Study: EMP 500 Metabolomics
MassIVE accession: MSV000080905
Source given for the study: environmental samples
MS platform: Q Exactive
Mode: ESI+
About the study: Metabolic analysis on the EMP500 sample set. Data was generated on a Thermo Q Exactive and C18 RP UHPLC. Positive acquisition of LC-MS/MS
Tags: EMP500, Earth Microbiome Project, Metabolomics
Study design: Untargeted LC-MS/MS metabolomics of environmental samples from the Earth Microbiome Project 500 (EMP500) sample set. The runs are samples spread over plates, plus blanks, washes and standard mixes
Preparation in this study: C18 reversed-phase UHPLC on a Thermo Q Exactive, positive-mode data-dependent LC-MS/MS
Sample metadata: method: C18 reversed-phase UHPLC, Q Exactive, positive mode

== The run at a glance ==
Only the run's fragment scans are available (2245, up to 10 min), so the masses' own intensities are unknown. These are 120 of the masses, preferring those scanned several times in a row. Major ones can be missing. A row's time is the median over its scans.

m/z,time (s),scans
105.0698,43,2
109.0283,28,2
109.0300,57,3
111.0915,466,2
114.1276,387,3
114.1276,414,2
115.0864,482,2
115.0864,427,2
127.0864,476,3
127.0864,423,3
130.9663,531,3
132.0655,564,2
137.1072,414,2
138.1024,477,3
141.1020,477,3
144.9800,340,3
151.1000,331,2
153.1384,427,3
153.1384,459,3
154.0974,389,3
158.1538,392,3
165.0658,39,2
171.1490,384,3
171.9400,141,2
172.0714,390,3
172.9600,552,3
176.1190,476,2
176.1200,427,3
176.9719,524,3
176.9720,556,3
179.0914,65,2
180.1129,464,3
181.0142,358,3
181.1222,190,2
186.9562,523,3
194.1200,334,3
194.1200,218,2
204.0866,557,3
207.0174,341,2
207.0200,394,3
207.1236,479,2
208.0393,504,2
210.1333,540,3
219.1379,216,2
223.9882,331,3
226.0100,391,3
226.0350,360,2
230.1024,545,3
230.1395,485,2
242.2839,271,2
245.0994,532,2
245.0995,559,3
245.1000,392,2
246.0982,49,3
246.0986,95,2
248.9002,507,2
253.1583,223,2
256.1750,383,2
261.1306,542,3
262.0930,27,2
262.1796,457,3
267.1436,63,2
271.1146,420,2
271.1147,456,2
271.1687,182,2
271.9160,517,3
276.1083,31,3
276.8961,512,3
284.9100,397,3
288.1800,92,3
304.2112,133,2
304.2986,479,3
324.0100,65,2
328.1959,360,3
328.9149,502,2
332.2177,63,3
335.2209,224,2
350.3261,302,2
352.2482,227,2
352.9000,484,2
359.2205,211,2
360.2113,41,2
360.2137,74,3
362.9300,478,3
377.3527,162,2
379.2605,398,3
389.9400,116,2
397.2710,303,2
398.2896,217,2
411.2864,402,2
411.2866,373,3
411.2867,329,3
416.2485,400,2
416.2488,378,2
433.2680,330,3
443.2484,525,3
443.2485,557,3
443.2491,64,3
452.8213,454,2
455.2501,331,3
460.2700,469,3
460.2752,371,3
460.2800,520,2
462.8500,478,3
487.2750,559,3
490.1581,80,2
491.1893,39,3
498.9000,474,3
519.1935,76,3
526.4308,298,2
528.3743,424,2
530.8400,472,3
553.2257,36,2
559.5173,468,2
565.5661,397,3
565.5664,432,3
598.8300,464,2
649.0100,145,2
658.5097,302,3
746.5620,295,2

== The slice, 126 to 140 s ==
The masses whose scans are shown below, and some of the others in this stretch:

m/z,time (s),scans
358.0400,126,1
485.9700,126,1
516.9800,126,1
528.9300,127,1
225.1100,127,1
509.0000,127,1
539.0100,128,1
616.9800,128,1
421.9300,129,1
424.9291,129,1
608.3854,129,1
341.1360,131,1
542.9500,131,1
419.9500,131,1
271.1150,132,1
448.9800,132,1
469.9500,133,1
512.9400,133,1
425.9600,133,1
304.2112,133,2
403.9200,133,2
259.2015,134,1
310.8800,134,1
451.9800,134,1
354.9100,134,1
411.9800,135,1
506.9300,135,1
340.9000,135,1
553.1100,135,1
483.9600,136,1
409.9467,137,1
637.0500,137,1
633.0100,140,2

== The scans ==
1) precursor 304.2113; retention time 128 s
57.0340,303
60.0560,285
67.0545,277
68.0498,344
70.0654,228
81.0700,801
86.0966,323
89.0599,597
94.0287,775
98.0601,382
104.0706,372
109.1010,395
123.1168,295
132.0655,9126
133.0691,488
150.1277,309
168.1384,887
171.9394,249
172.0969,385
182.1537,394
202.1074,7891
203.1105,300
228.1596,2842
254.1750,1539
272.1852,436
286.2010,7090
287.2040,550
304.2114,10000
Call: Ion C15H30NO5+, likely [M+H]+ of C15H29NO5; structure open. Estimated probability 0.94.
Annotated peaks: 304.2114 precursor; 286.2010 C15H28NO4+; 272.1852 C14H26NO4+; 254.1750 C14H24NO3+; 228.1596 C12H22NO3+; 202.1074 C9H16NO4+; 182.1537 C11H20NO+; 172.0969 C8H14NO3+; 168.1384 C10H18NO+; 132.0655 C5H10NO3+; 109.1010 C8H13+; 104.0706 C4H10NO2+; 98.0601 C5H8NO+; 94.0287 C5H4NO+; 89.0599 C4H9O2+; 81.0700 C6H9+

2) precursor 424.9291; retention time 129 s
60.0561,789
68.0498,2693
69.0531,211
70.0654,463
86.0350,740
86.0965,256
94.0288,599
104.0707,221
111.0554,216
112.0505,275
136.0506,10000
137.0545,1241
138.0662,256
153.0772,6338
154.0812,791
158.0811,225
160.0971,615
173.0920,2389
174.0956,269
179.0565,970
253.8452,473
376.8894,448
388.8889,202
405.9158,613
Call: Low-mass fragments fit 173.0920 C7H13N2O3+, 160.0971 C7H14NO3+, 94.0288 C5H4NO+, 68.0498 C4H6N+. No formula scored well. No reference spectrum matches.

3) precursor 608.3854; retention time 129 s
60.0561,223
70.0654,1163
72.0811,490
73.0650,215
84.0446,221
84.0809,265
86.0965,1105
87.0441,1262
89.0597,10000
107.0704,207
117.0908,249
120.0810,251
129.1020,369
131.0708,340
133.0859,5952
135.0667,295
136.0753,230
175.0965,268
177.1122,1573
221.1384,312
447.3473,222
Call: Composition C26H58NO14+; not identified further. Estimated probability 0.99. Class: Organooxygen compounds.
Annotated peaks: 177.1122 C8H17O4+; 133.0859 C6H13O3+; 89.0597 C4H9O2+; 87.0441 C4H7O2+

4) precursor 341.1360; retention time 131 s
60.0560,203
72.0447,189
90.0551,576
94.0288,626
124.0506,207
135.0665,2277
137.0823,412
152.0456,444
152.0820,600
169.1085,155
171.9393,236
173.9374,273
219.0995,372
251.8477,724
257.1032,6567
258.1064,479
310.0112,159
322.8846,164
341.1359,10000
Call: Ion C16H17N6O3+, likely [M+H]+ of C16H16N6O3; structure open. Estimated probability 0.70.
Possible structures for C16H16N6O3 [M+H]+ (probability): 0.24 clathridimine, CN1C(=N)NC(=Nc2nc(Cc3ccc4c(c3)OCO4)cn2C)C1=O; 0.05 Cc1noc(CNc2ncc(Cc3ccc4c(c3)OCO4)c(N)n2)n1 (in silico); 0.71 none of these
Annotated peaks: 341.1359 precursor; 257.1032 C13H13N4O2+; 219.0995 C9H11N6O+; 152.0820 C7H10N3O+; 152.0456 C6H6N3O2+; 137.0823 C6H9N4+; 135.0665 C6H7N4+; 94.0288 C5H4NO+; 90.0551 C3H8NO2+

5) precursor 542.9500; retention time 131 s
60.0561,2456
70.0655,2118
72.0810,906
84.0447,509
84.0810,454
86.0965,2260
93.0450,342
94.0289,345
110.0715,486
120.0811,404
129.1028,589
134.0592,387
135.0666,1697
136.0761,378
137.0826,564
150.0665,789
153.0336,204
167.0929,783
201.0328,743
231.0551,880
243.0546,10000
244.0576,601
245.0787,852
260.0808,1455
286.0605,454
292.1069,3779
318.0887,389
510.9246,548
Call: Low-mass fragments fit 129.1028 C6H13N2O+, 86.0965 C5H12N+, 84.0447 C4H6NO+, 72.0810 C4H10N+, 70.0655 C4H8N+. No formula scored well. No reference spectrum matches.

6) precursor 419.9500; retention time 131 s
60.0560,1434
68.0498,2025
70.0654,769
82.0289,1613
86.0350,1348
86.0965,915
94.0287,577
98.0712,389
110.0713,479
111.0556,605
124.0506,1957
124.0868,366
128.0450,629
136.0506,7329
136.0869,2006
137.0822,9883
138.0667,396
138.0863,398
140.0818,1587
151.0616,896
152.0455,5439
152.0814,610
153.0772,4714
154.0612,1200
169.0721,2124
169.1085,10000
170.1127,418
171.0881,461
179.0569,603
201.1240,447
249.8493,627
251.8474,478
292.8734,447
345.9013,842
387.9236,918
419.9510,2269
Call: Low-mass fragments fit 152.0814 C7H10N3O+, 140.0818 C6H10N3O+, 136.0869 C7H10N3+, 111.0556 C5H7N2O+, 86.0965 C5H12N+, 82.0289 C4H4NO+, 70.0654 C4H8N+, 68.0498 C4H6N+. No formula scored well. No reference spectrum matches.

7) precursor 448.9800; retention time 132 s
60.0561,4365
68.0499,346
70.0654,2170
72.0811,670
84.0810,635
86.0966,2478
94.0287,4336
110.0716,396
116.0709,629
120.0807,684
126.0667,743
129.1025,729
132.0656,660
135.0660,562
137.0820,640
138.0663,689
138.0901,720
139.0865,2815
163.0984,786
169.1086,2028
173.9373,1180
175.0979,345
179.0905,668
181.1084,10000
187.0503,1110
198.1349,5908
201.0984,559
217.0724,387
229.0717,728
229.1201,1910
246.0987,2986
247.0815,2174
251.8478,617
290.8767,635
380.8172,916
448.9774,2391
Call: Low-mass fragments fit 132.0656 C5H10NO3+, 129.1025 C6H13N2O+, 120.0807 C8H10N+, 116.0709 C5H10NO2+, 86.0966 C5H12N+, 84.0810 C5H10N+, 72.0811 C4H10N+, 70.0654 C4H8N+. No formula scored well. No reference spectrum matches.

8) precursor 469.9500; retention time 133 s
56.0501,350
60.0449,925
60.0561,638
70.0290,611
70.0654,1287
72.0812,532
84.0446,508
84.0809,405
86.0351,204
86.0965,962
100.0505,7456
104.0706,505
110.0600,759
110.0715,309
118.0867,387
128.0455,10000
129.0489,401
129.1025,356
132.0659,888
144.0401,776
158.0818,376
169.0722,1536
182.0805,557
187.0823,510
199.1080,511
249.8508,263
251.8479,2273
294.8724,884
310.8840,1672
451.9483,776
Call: Low-mass fragments fit 132.0659 C5H10NO3+, 104.0706 C4H10NO2+, 100.0505 C3H6N3O+, 86.0965 C5H12N+, 84.0446 C4H6NO+, 72.0812 C4H10N+, 70.0654 C4H8N+, 70.0290 C3H4NO+, 60.0449 C2H6NO+. No formula scored well. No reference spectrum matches.

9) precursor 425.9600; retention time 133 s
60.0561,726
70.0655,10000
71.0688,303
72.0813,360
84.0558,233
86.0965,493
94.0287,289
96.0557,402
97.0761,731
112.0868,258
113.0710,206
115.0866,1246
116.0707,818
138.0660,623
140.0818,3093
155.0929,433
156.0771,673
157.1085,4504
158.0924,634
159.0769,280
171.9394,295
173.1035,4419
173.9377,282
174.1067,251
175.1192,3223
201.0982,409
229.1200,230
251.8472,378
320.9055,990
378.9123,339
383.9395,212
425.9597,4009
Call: Low-mass fragments fit 140.0818 C6H10N3O+, 138.0660 C6H8N3O+, 116.0707 C5H10NO2+, 115.0866 C5H11N2O+, 97.0761 C5H9N2+, 70.0655 C4H8N+. No formula scored well. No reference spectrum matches.

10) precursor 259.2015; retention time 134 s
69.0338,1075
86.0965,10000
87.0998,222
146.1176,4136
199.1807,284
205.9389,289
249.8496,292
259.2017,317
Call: [M+H]+ of C13H26N2O3; a weak lead is Leu-leu-ome, COC(=O)C(CC(C)C)NC(=O)C(N)CC(C)C or something close to it. Estimated probability 0.52. Class: Carboxylic acids and derivatives.
Annotated peaks: 259.2017 precursor; 146.1176 C7H16NO2+; 86.0965 C5H12N+; 69.0338 C4H5O+

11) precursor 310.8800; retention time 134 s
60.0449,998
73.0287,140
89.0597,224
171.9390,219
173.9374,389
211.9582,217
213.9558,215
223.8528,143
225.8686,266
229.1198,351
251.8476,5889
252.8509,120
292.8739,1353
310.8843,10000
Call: Reads as inorganic or metal-containing ion. Estimated probability 0.80.

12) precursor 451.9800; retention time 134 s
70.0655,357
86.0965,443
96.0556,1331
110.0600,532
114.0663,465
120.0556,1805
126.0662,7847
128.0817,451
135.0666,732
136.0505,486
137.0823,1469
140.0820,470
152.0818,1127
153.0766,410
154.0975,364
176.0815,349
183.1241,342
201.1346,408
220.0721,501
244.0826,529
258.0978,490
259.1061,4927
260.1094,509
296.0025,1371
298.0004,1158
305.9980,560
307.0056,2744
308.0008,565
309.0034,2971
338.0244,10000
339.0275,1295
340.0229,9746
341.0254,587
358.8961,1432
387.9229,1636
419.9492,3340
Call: Low-mass fragments fit 152.0818 C7H10N3O+, 126.0662 C5H8N3O+. No formula scored well. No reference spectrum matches.

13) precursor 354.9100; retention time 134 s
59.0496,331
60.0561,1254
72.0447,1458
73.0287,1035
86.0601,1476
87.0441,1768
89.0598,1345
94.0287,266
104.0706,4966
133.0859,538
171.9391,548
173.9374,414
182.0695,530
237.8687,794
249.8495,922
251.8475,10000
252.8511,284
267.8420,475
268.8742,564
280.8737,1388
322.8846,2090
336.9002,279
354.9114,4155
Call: Losses from the precursor: CH4O to 322.8846. Low-mass fragments fit 104.0706 C4H10NO2+, 89.0598 C4H9O2+, 87.0441 C4H7O2+, 86.0601 C4H8NO+, 73.0287 C3H5O2+, 72.0447 C3H6NO+. No formula scored well. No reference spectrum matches.

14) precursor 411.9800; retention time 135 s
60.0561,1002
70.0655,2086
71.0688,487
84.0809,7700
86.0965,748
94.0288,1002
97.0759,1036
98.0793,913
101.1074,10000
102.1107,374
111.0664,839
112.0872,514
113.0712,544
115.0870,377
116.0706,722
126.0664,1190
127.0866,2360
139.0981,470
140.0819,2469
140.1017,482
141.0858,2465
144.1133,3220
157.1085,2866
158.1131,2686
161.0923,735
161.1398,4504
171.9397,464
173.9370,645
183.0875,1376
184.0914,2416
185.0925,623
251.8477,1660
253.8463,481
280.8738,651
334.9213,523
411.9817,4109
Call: Low-mass fragments fit 161.1398 C6H17N4O+, 161.0923 C6H13N2O3+, 127.0866 C6H11N2O+, 116.0706 C5H10NO2+, 113.0712 C5H9N2O+, 111.0664 C4H7N4+, 101.1074 C5H13N2+, 97.0759 C5H9N2+, 94.0288 C5H4NO+, 86.0965 C5H12N+, 84.0809 C5H10N+, 70.0655 C4H8N+. No formula scored well. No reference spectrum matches.

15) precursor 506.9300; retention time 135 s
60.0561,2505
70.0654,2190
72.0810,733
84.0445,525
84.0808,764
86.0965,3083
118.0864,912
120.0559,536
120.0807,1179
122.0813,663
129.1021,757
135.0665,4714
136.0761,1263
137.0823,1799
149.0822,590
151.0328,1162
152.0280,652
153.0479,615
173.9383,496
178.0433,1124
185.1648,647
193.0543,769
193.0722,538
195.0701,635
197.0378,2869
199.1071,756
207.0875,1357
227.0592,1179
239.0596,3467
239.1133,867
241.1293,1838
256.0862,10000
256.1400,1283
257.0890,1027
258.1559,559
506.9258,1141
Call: Low-mass fragments fit 136.0761 C8H10NO+, 122.0813 C4H12NO3+, 120.0807 C8H10N+, 118.0864 C5H12NO2+, 86.0965 C5H12N+, 84.0808 C5H10N+, 84.0445 C4H6NO+, 72.0810 C4H10N+, 70.0654 C4H8N+. No formula scored well. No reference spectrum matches.

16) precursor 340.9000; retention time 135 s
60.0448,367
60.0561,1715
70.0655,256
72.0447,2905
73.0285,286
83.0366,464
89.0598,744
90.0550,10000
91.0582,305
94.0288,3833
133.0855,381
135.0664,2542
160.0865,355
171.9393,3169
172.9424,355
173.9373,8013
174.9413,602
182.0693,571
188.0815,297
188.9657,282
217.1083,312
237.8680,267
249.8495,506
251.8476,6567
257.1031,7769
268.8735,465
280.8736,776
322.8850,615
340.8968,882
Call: Low-mass fragments fit 90.0550 C3H8NO2+, 89.0598 C4H9O2+, 72.0447 C3H6NO+. No formula scored well. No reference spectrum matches.

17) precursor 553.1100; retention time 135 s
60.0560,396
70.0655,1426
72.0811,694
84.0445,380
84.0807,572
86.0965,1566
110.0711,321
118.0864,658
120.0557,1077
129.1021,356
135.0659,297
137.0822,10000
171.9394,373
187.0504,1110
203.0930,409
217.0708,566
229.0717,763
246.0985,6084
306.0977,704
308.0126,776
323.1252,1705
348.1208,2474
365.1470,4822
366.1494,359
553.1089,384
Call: Low-mass fragments fit 118.0864 C5H12NO2+, 86.0965 C5H12N+, 84.0807 C5H10N+, 72.0811 C4H10N+, 70.0655 C4H8N+. No formula scored well. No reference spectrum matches.

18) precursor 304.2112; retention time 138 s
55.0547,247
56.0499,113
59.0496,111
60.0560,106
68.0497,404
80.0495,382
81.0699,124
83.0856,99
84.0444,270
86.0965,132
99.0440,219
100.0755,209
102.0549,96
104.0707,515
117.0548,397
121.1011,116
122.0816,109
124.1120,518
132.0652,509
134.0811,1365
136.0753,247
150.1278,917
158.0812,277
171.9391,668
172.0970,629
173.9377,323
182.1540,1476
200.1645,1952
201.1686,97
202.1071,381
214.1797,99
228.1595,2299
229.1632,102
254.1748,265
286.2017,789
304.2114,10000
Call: Best ion formula, uncertain: C15H30NO5+. Estimated probability 0.55.
Annotated peaks: 304.2114 precursor; 286.2017 C15H28NO4+; 254.1748 C14H24NO3+; 228.1595 C12H22NO3+; 214.1797 C12H24NO2+; 202.1071 C9H16NO4+; 200.1645 C11H22NO2+; 182.1540 C11H20NO+; 172.0970 C8H14NO3+; 158.0812 C7H12NO3+; 150.1278 C10H16N+; 136.0753 C8H10NO+; 134.0811 C5H12NO3+; 132.0652 C5H10NO3+; 124.1120 C8H14N+; 122.0816 C4H12NO3+; 121.1011 C9H13+; 117.0548 C5H9O3+; 104.0707 C4H10NO2+; 102.0549 C4H8NO2+; 100.0755 C5H10NO+; 99.0440 C5H7O2+; 86.0965 C5H12N+; 84.0444 C4H6NO+; 83.0856 C6H11+; 81.0699 C6H9+; 80.0495 C5H6N+; 68.0497 C4H6N+; 59.0496 C3H7O+; 56.0499 C3H6N+; 55.0547 C4H7+

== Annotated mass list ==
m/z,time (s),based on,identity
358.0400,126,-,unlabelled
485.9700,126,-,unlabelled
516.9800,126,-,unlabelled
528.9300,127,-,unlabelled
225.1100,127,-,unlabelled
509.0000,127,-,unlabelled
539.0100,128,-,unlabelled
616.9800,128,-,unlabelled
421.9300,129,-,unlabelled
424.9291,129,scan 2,unlabelled
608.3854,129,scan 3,C26H58NO14+
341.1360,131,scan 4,probably C16H16N6O3 [M+H]+
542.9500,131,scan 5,unlabelled
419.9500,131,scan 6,unlabelled
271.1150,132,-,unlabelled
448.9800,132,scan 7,unlabelled
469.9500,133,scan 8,unlabelled
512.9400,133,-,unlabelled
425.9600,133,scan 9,unlabelled
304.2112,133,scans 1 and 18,probably C15H29NO5 [M+H]+
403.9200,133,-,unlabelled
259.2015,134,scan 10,"tentatively Leu-leu-ome or an isomer, C13H26N2O3 [M+H]+"
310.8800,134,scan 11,probably an inorganic or metal-containing ion
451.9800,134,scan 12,unlabelled
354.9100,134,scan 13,unlabelled
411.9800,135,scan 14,unlabelled
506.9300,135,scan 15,unlabelled
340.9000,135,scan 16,unlabelled
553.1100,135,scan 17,unlabelled
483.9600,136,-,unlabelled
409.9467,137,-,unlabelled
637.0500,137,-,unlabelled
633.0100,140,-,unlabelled